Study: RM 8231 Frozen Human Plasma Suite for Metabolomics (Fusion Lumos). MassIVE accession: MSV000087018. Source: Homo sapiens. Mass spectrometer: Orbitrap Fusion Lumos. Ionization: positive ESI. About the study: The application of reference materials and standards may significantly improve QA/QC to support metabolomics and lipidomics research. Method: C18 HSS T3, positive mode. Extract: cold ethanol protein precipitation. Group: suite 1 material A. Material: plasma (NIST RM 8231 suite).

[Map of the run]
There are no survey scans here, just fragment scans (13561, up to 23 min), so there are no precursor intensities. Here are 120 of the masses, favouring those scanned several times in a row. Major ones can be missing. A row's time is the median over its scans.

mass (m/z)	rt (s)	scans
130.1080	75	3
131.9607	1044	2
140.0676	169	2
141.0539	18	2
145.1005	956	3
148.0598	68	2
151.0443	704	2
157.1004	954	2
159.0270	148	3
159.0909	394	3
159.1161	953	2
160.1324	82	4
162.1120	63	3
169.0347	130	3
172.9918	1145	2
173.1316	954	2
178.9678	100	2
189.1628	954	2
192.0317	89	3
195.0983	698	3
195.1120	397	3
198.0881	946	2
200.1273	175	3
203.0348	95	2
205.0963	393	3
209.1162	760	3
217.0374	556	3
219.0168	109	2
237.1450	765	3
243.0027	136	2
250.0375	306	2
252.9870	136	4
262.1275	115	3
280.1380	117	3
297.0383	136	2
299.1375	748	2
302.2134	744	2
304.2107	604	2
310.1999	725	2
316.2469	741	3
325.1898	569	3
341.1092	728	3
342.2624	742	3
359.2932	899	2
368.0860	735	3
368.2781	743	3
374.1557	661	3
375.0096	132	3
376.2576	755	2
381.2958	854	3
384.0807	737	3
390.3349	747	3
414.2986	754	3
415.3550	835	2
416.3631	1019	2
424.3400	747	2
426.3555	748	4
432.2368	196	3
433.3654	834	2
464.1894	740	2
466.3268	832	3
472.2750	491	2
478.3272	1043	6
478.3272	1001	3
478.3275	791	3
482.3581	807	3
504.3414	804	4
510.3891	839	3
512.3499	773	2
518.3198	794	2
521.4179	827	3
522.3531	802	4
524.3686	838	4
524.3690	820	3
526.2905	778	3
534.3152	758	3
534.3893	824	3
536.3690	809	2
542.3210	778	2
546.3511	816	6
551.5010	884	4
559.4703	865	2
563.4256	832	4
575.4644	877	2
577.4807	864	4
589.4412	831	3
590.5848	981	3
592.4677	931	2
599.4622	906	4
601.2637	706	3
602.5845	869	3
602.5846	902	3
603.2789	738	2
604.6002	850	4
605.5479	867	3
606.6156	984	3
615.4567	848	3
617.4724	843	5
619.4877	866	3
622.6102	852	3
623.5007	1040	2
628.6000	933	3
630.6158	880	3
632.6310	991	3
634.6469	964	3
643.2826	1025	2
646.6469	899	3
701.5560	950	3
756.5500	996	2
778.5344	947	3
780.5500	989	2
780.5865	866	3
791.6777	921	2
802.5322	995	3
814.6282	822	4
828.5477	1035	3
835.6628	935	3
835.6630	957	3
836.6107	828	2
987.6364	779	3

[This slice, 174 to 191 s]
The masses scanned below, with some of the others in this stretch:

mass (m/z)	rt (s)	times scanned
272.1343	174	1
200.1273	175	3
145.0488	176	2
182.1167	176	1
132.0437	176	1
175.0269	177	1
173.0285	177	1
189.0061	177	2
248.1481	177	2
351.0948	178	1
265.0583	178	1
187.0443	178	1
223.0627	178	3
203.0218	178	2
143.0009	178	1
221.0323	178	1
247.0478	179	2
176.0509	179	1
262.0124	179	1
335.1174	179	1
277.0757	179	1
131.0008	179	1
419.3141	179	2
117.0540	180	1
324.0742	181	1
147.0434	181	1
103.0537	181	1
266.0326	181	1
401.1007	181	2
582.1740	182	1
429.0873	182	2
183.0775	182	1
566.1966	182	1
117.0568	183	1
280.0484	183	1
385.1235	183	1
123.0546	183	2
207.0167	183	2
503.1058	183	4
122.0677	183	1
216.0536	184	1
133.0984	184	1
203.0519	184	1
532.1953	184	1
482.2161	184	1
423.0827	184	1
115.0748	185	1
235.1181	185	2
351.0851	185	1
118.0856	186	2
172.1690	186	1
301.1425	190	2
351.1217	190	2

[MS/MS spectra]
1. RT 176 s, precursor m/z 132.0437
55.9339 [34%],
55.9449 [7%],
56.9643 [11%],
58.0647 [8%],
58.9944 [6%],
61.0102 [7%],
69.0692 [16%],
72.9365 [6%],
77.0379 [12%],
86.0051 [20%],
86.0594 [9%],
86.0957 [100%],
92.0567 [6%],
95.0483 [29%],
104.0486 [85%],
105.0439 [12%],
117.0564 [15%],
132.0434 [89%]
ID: Composition C8H6NO+; not identified further. This ion alone may not settle the call. Some main peaks are unassigned, so the spectrum may be mixed.

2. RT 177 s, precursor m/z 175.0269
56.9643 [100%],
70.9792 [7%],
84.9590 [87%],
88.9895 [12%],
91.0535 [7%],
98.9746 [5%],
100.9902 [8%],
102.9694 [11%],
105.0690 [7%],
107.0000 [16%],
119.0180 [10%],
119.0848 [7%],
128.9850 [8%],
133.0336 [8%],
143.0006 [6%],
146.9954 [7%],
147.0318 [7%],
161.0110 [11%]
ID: Reads as calcium adduct ion (CaC5H11O4+).

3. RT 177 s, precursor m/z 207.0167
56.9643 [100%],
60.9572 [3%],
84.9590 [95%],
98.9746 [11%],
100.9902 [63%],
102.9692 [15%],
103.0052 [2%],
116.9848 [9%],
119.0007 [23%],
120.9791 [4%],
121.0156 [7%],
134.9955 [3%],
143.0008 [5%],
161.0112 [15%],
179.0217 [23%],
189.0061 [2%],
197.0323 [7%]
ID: Reads as calcium adduct ion (CaC5H11O6+).

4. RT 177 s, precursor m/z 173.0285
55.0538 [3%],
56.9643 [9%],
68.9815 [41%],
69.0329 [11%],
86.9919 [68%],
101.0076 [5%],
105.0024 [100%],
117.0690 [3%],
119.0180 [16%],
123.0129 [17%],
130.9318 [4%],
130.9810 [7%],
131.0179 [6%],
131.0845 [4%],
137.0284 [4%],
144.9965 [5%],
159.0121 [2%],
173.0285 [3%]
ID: Reads as magnesium adduct ion (MgC5H9O5+).

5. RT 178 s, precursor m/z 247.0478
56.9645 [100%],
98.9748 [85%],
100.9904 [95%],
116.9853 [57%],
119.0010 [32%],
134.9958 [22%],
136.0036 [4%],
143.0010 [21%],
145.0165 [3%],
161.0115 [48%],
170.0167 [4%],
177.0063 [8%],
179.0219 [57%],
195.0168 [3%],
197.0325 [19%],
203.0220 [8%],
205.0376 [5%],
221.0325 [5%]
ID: Reads as calcium adduct ion (CaC8H15O6+).

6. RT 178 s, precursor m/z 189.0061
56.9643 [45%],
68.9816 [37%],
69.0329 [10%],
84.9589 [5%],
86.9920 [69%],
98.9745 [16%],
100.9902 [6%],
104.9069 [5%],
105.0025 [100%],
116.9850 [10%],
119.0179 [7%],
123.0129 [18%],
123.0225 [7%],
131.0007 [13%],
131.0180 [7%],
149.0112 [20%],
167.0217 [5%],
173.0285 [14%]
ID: Reads as calcium adduct ion (CaC5H9O5+). This scan alone may not settle the call.

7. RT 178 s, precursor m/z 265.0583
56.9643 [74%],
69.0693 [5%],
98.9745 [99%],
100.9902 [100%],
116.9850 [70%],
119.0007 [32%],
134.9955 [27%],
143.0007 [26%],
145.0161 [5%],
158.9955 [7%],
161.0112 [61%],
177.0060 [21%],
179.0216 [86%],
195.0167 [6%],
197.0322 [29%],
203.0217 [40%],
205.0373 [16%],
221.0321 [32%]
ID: Reads as calcium adduct ion (CaC8H17O7+).

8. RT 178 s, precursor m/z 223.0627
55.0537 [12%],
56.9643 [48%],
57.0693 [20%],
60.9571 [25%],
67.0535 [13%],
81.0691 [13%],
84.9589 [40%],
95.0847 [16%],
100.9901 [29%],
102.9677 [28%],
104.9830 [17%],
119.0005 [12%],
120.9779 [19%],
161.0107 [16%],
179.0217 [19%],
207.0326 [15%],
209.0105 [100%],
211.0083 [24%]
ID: By mass alone: 95.0847 C7H11+, 81.0691 C6H9+, 67.0535 C5H7+, 57.0693 C4H9+, 55.0537 C4H7+. No confident formula. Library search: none.

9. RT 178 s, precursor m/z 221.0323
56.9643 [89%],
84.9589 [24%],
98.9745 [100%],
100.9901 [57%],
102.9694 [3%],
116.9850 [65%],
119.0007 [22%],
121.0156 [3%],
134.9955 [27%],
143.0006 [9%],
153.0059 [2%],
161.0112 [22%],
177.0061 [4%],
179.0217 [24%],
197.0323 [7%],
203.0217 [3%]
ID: Reads as calcium adduct ion (CaC6H13O6+).

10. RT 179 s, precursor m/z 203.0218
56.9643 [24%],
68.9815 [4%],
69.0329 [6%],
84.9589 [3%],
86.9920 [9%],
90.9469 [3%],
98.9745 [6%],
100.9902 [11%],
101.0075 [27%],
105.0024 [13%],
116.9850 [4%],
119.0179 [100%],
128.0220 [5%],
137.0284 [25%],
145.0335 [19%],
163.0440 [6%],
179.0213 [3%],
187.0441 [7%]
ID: Reads as calcium adduct ion (CaC6H11O5+). This scan alone may not settle the call.

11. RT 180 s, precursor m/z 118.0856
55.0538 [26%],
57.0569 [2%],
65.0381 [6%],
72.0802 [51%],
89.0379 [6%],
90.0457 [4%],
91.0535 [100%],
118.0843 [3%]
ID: Composition C5H12NO2+; not identified further.

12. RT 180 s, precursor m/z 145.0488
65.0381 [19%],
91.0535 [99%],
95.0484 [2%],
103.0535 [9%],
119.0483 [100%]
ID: Composition C6H9O4+; not identified further. This scan alone may not settle the call. Some main peaks are unassigned, so the spectrum may be mixed.

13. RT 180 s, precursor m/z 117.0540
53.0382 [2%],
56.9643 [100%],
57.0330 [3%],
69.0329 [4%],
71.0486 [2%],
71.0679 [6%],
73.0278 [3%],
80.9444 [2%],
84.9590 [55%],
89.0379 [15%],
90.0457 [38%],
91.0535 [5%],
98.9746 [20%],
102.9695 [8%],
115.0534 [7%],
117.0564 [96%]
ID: No confident formula. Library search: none.

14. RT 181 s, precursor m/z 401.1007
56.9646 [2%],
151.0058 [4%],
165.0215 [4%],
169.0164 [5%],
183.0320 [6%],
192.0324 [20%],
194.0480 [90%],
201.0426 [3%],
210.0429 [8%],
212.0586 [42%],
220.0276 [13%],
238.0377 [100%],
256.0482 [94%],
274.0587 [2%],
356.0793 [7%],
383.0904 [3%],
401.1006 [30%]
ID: Reads as iron adduct ion (FeC18H23N3O4+).

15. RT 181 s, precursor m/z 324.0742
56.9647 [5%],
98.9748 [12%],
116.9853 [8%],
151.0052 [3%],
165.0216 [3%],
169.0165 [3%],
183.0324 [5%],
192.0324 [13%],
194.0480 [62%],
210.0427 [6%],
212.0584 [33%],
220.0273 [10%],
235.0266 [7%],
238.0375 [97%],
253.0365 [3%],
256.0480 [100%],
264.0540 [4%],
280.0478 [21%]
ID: Likely metal adduct ion.

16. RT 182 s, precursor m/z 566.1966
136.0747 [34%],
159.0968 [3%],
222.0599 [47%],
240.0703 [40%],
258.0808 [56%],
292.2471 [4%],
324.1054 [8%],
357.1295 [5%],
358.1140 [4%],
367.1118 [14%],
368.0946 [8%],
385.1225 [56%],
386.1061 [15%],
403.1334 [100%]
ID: Formula candidates: C28H33NNaO10+, score 0.55; C23H37NO13P+, score 0.40. Top candidate: [M+Na]+ of C28H33NO10. Under C28H33NNaO10+: peaks explained: 403.1334 C19H24NaO8+, 386.1061 C16H20NO10+, 385.1225 C19H22NaO7+, 368.0946 C16H18NO9+, 367.1118 C19H20NaO6+, 324.1054 C15H18NO7+, 258.0808 C7H16NO9+, 240.0703 C7H14NO8+, 222.0599 C7H12NO7+, 136.0747 C8H10NO+. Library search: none.

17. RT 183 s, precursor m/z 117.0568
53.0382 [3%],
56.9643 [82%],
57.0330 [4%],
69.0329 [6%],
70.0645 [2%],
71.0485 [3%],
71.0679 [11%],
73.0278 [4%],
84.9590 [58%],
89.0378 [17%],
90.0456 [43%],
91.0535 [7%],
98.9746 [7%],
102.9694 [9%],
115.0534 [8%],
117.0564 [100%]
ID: Neutral losses: HCN to 90.0456. By mass alone: 89.0378 C7H5+. No confident formula. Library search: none.

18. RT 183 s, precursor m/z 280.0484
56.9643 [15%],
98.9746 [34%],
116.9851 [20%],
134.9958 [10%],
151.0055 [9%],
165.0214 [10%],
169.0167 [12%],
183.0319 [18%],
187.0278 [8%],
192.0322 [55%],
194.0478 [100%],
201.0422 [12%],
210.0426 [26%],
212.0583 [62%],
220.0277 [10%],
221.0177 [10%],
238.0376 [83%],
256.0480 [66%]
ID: Reads as calcium adduct ion (CaC11H14NO5+).

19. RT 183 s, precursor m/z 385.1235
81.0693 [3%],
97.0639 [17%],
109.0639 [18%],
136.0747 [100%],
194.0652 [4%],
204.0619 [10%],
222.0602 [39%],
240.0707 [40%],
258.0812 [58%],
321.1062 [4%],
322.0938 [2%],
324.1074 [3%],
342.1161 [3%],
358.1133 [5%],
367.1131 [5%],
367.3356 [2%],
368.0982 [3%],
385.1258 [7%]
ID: By mass alone: 136.0747 C8H10NO+, 109.0639 C7H9O+, 97.0639 C6H9O+. Often a marker: 136.0747 (tyrosine immonium); isomers are possible. Formula candidates: C17H25N2O4S2+, score 0.24. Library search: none.

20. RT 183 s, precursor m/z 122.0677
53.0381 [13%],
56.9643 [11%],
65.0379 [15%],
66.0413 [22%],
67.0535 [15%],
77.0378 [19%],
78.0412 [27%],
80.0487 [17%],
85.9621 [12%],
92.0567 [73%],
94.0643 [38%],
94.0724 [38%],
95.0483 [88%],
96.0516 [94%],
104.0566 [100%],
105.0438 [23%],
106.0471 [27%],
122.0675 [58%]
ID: Composition C8H9O+; not identified further. What was isolated is the M+1 isotope of that ion.

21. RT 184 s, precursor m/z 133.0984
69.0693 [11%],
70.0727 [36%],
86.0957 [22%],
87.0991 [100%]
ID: By mass alone: 86.0957 C5H12N+, 69.0693 C5H9+. Often a marker: 86.0957 (leucine or isoleucine immonium); isomers are possible. No confident formula. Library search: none.

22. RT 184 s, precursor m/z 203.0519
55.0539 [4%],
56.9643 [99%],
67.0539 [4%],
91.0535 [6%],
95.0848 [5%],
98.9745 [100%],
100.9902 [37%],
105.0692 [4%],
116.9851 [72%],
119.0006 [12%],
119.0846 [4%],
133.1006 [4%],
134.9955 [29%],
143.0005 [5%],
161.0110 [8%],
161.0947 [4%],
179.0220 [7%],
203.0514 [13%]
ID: Best ion formula, uncertain: C6H12NaO6+. This spectrum alone may not be enough to confirm it. Some main peaks are unassigned, so the spectrum may be mixed.

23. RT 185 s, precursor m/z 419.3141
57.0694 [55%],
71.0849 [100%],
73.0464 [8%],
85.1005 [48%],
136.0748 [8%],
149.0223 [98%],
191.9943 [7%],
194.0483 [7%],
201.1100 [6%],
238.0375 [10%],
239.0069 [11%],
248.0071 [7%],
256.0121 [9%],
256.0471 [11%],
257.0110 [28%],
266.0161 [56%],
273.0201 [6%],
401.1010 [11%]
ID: Likely formula C26H42O4 ([M+H]+, ion C26H43O4+). This scan alone may not settle the call.
Structure candidates for C26H42O4 [M+H]+, most likely first: Maxacalcitol, C=C1C(=CC=C2CCCC3(C)C2CCC3C(C)OCCC(C)(C)O)CC(O)CC1O: 0.27 | Diisononyl phthalate, CC(C)CCCCCCOC(=O)c1ccccc1C(=O)OCCCCCCC(C)C: 0.07 | Octyl decyl phthalate, CCCCCCCCCCOC(=O)c1ccccc1C(=O)OCCCCCCCC: 0.06 | Dinonyl phthalate, CCCCCCCCCOC(=O)c1ccccc1C(=O)OCCCCCCCCC: 0.03 | not listed: 0.57
Peak assignments: 201.1100 C10H17O4+ | 149.0223 C8H5O3+ | 85.1005 C6H13+ | 71.0849 C5H11+ | 57.0694 C4H9+

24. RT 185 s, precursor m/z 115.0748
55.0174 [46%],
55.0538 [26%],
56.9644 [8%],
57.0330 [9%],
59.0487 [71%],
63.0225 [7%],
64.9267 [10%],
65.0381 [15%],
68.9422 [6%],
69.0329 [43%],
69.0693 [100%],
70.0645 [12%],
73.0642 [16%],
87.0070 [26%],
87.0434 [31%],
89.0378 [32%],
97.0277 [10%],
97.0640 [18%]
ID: Neutral losses: C2H4 to 87.0434, CH2O2 to 69.0693, C2H6O to 69.0329, C2H4O2 to 55.0538. By mass alone: 97.0640 C6H9O+, 87.0434 C4H7O2+, 73.0642 C4H9O+, 70.0645 C4H8N+, 69.0693 C5H9+, 69.0329 C4H5O+, 59.0487 C3H7O+, 57.0330 C3H5O+, 55.0538 C4H7+, 55.0174 C3H3O+. No confident formula. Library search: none.

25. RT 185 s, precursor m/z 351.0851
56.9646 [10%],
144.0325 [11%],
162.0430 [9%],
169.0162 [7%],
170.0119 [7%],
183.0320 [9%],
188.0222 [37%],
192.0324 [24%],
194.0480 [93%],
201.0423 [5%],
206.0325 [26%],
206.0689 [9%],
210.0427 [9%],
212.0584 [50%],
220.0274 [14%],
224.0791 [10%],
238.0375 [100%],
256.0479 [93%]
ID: Likely metal adduct ion.

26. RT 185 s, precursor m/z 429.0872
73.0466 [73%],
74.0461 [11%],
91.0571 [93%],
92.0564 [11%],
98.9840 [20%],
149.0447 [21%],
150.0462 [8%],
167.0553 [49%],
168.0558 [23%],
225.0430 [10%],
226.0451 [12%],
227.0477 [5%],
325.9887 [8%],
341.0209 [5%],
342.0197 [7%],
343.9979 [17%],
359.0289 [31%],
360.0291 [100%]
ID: Likely siloxane background ion. This scan alone may not settle the call.

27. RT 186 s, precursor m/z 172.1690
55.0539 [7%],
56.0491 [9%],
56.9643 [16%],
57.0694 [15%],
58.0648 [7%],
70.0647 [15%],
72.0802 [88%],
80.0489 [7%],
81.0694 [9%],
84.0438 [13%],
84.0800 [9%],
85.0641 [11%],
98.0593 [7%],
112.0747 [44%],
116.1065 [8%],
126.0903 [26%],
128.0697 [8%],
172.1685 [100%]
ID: [M+H]+ of C10H21NO, probably 1,2,2,6,6-Pentamethylpiperidin-4-ol, CN1C(C)(C)CC(O)CC1(C)C.
Structure candidates for C10H21NO [M+H]+, most likely first: 1,2,2,6,6-Pentamethylpiperidin-4-ol, CN1C(C)(C)CC(O)CC1(C)C: 0.79 | 1,2,4,6,6-pentamethylpiperidin-2-ol, CC1CC(C)(C)N(C)C(C)(O)C1: 0.04 | 1,2,2,5,6-pentamethylpiperidin-4-ol, CC1C(O)CC(C)(C)N(C)C1C: 0.03 | not listed: 0.14
Peak assignments: 172.1685 C10H22NO+ precursor | 116.1065 C6H14NO+ (loss of C4H8) | 85.0641 C5H9O+ (loss of C5H13N) | 84.0800 C5H10N+ tetrahydropyridinium (piperidine type) | 81.0694 C6H9+ | 72.0802 C4H10N+ | 70.0647 C4H8N+ | 58.0648 C3H8N+ | 57.0694 C4H9+ | 56.0491 C3H6N+ | 55.0539 C4H7+

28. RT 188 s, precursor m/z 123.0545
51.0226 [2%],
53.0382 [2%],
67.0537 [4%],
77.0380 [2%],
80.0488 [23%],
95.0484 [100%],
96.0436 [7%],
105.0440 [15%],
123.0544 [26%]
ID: Composition C6H7N2O+; not identified further.

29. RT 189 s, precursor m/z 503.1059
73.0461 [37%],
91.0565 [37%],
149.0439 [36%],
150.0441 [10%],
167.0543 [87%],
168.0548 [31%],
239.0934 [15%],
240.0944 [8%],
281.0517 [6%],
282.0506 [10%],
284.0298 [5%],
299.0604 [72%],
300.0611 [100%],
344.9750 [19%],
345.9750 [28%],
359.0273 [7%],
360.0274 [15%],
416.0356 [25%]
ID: Likely siloxane background ion.

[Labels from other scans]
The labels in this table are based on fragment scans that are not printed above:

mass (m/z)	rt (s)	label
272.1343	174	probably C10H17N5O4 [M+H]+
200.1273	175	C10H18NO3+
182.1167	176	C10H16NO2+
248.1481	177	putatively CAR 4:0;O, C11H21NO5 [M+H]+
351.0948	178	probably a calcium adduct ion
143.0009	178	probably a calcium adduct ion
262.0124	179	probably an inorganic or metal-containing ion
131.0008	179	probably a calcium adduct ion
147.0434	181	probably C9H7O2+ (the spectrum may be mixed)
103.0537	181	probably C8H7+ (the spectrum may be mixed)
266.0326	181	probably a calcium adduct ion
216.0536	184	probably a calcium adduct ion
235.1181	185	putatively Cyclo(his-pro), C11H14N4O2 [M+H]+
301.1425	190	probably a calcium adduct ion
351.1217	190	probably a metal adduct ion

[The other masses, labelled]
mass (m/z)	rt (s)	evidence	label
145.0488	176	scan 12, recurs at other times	probably C6H9O4+ (the spectrum may be mixed) (perhaps background, or a peak's tail)
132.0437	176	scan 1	probably C8H6NO+ (the spectrum may be mixed)
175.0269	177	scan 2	probably a calcium adduct ion
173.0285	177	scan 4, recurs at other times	probably a magnesium adduct ion (perhaps background, or a peak's tail)
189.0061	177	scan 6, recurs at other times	probably a calcium adduct ion (perhaps background, or a peak's tail)
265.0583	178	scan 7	probably a calcium adduct ion
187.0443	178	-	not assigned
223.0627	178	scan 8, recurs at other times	not assigned (perhaps background, or a peak's tail)
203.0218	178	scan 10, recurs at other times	probably a calcium adduct ion (perhaps background, or a peak's tail)
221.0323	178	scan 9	probably a calcium adduct ion
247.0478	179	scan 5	probably a calcium adduct ion
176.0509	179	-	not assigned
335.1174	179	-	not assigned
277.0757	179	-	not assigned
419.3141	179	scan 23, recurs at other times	probably C26H42O4 [M+H]+ (perhaps background, or a peak's tail)
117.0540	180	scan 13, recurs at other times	not assigned (perhaps background, or a peak's tail)
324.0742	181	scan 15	probably a metal adduct ion
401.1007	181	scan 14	probably an iron adduct ion
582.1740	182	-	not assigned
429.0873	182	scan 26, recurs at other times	probably a siloxane background ion (perhaps background, or a peak's tail)
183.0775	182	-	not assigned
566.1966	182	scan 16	not assigned
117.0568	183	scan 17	not assigned
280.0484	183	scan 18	probably a calcium adduct ion
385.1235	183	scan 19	not assigned
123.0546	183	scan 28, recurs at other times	probably C6H7N2O+ (perhaps background, or a peak's tail)
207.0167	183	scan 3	probably a calcium adduct ion
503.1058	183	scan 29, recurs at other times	probably a siloxane background ion (perhaps background, or a peak's tail)
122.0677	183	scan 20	perhaps an isotope peak of C8H9O+
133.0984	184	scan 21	not assigned
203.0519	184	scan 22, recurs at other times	tentatively C6H12NaO6+ (the spectrum may be mixed) (perhaps background, or a peak's tail)
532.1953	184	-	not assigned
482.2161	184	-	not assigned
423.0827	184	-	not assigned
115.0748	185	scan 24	not assigned
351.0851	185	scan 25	probably a metal adduct ion
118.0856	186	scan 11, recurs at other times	probably C5H12NO2+ (perhaps background, or a peak's tail)
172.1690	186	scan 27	likely 1,2,2,6,6-Pentamethylpiperidin-4-ol, C10H21NO [M+H]+, usually a lab contaminant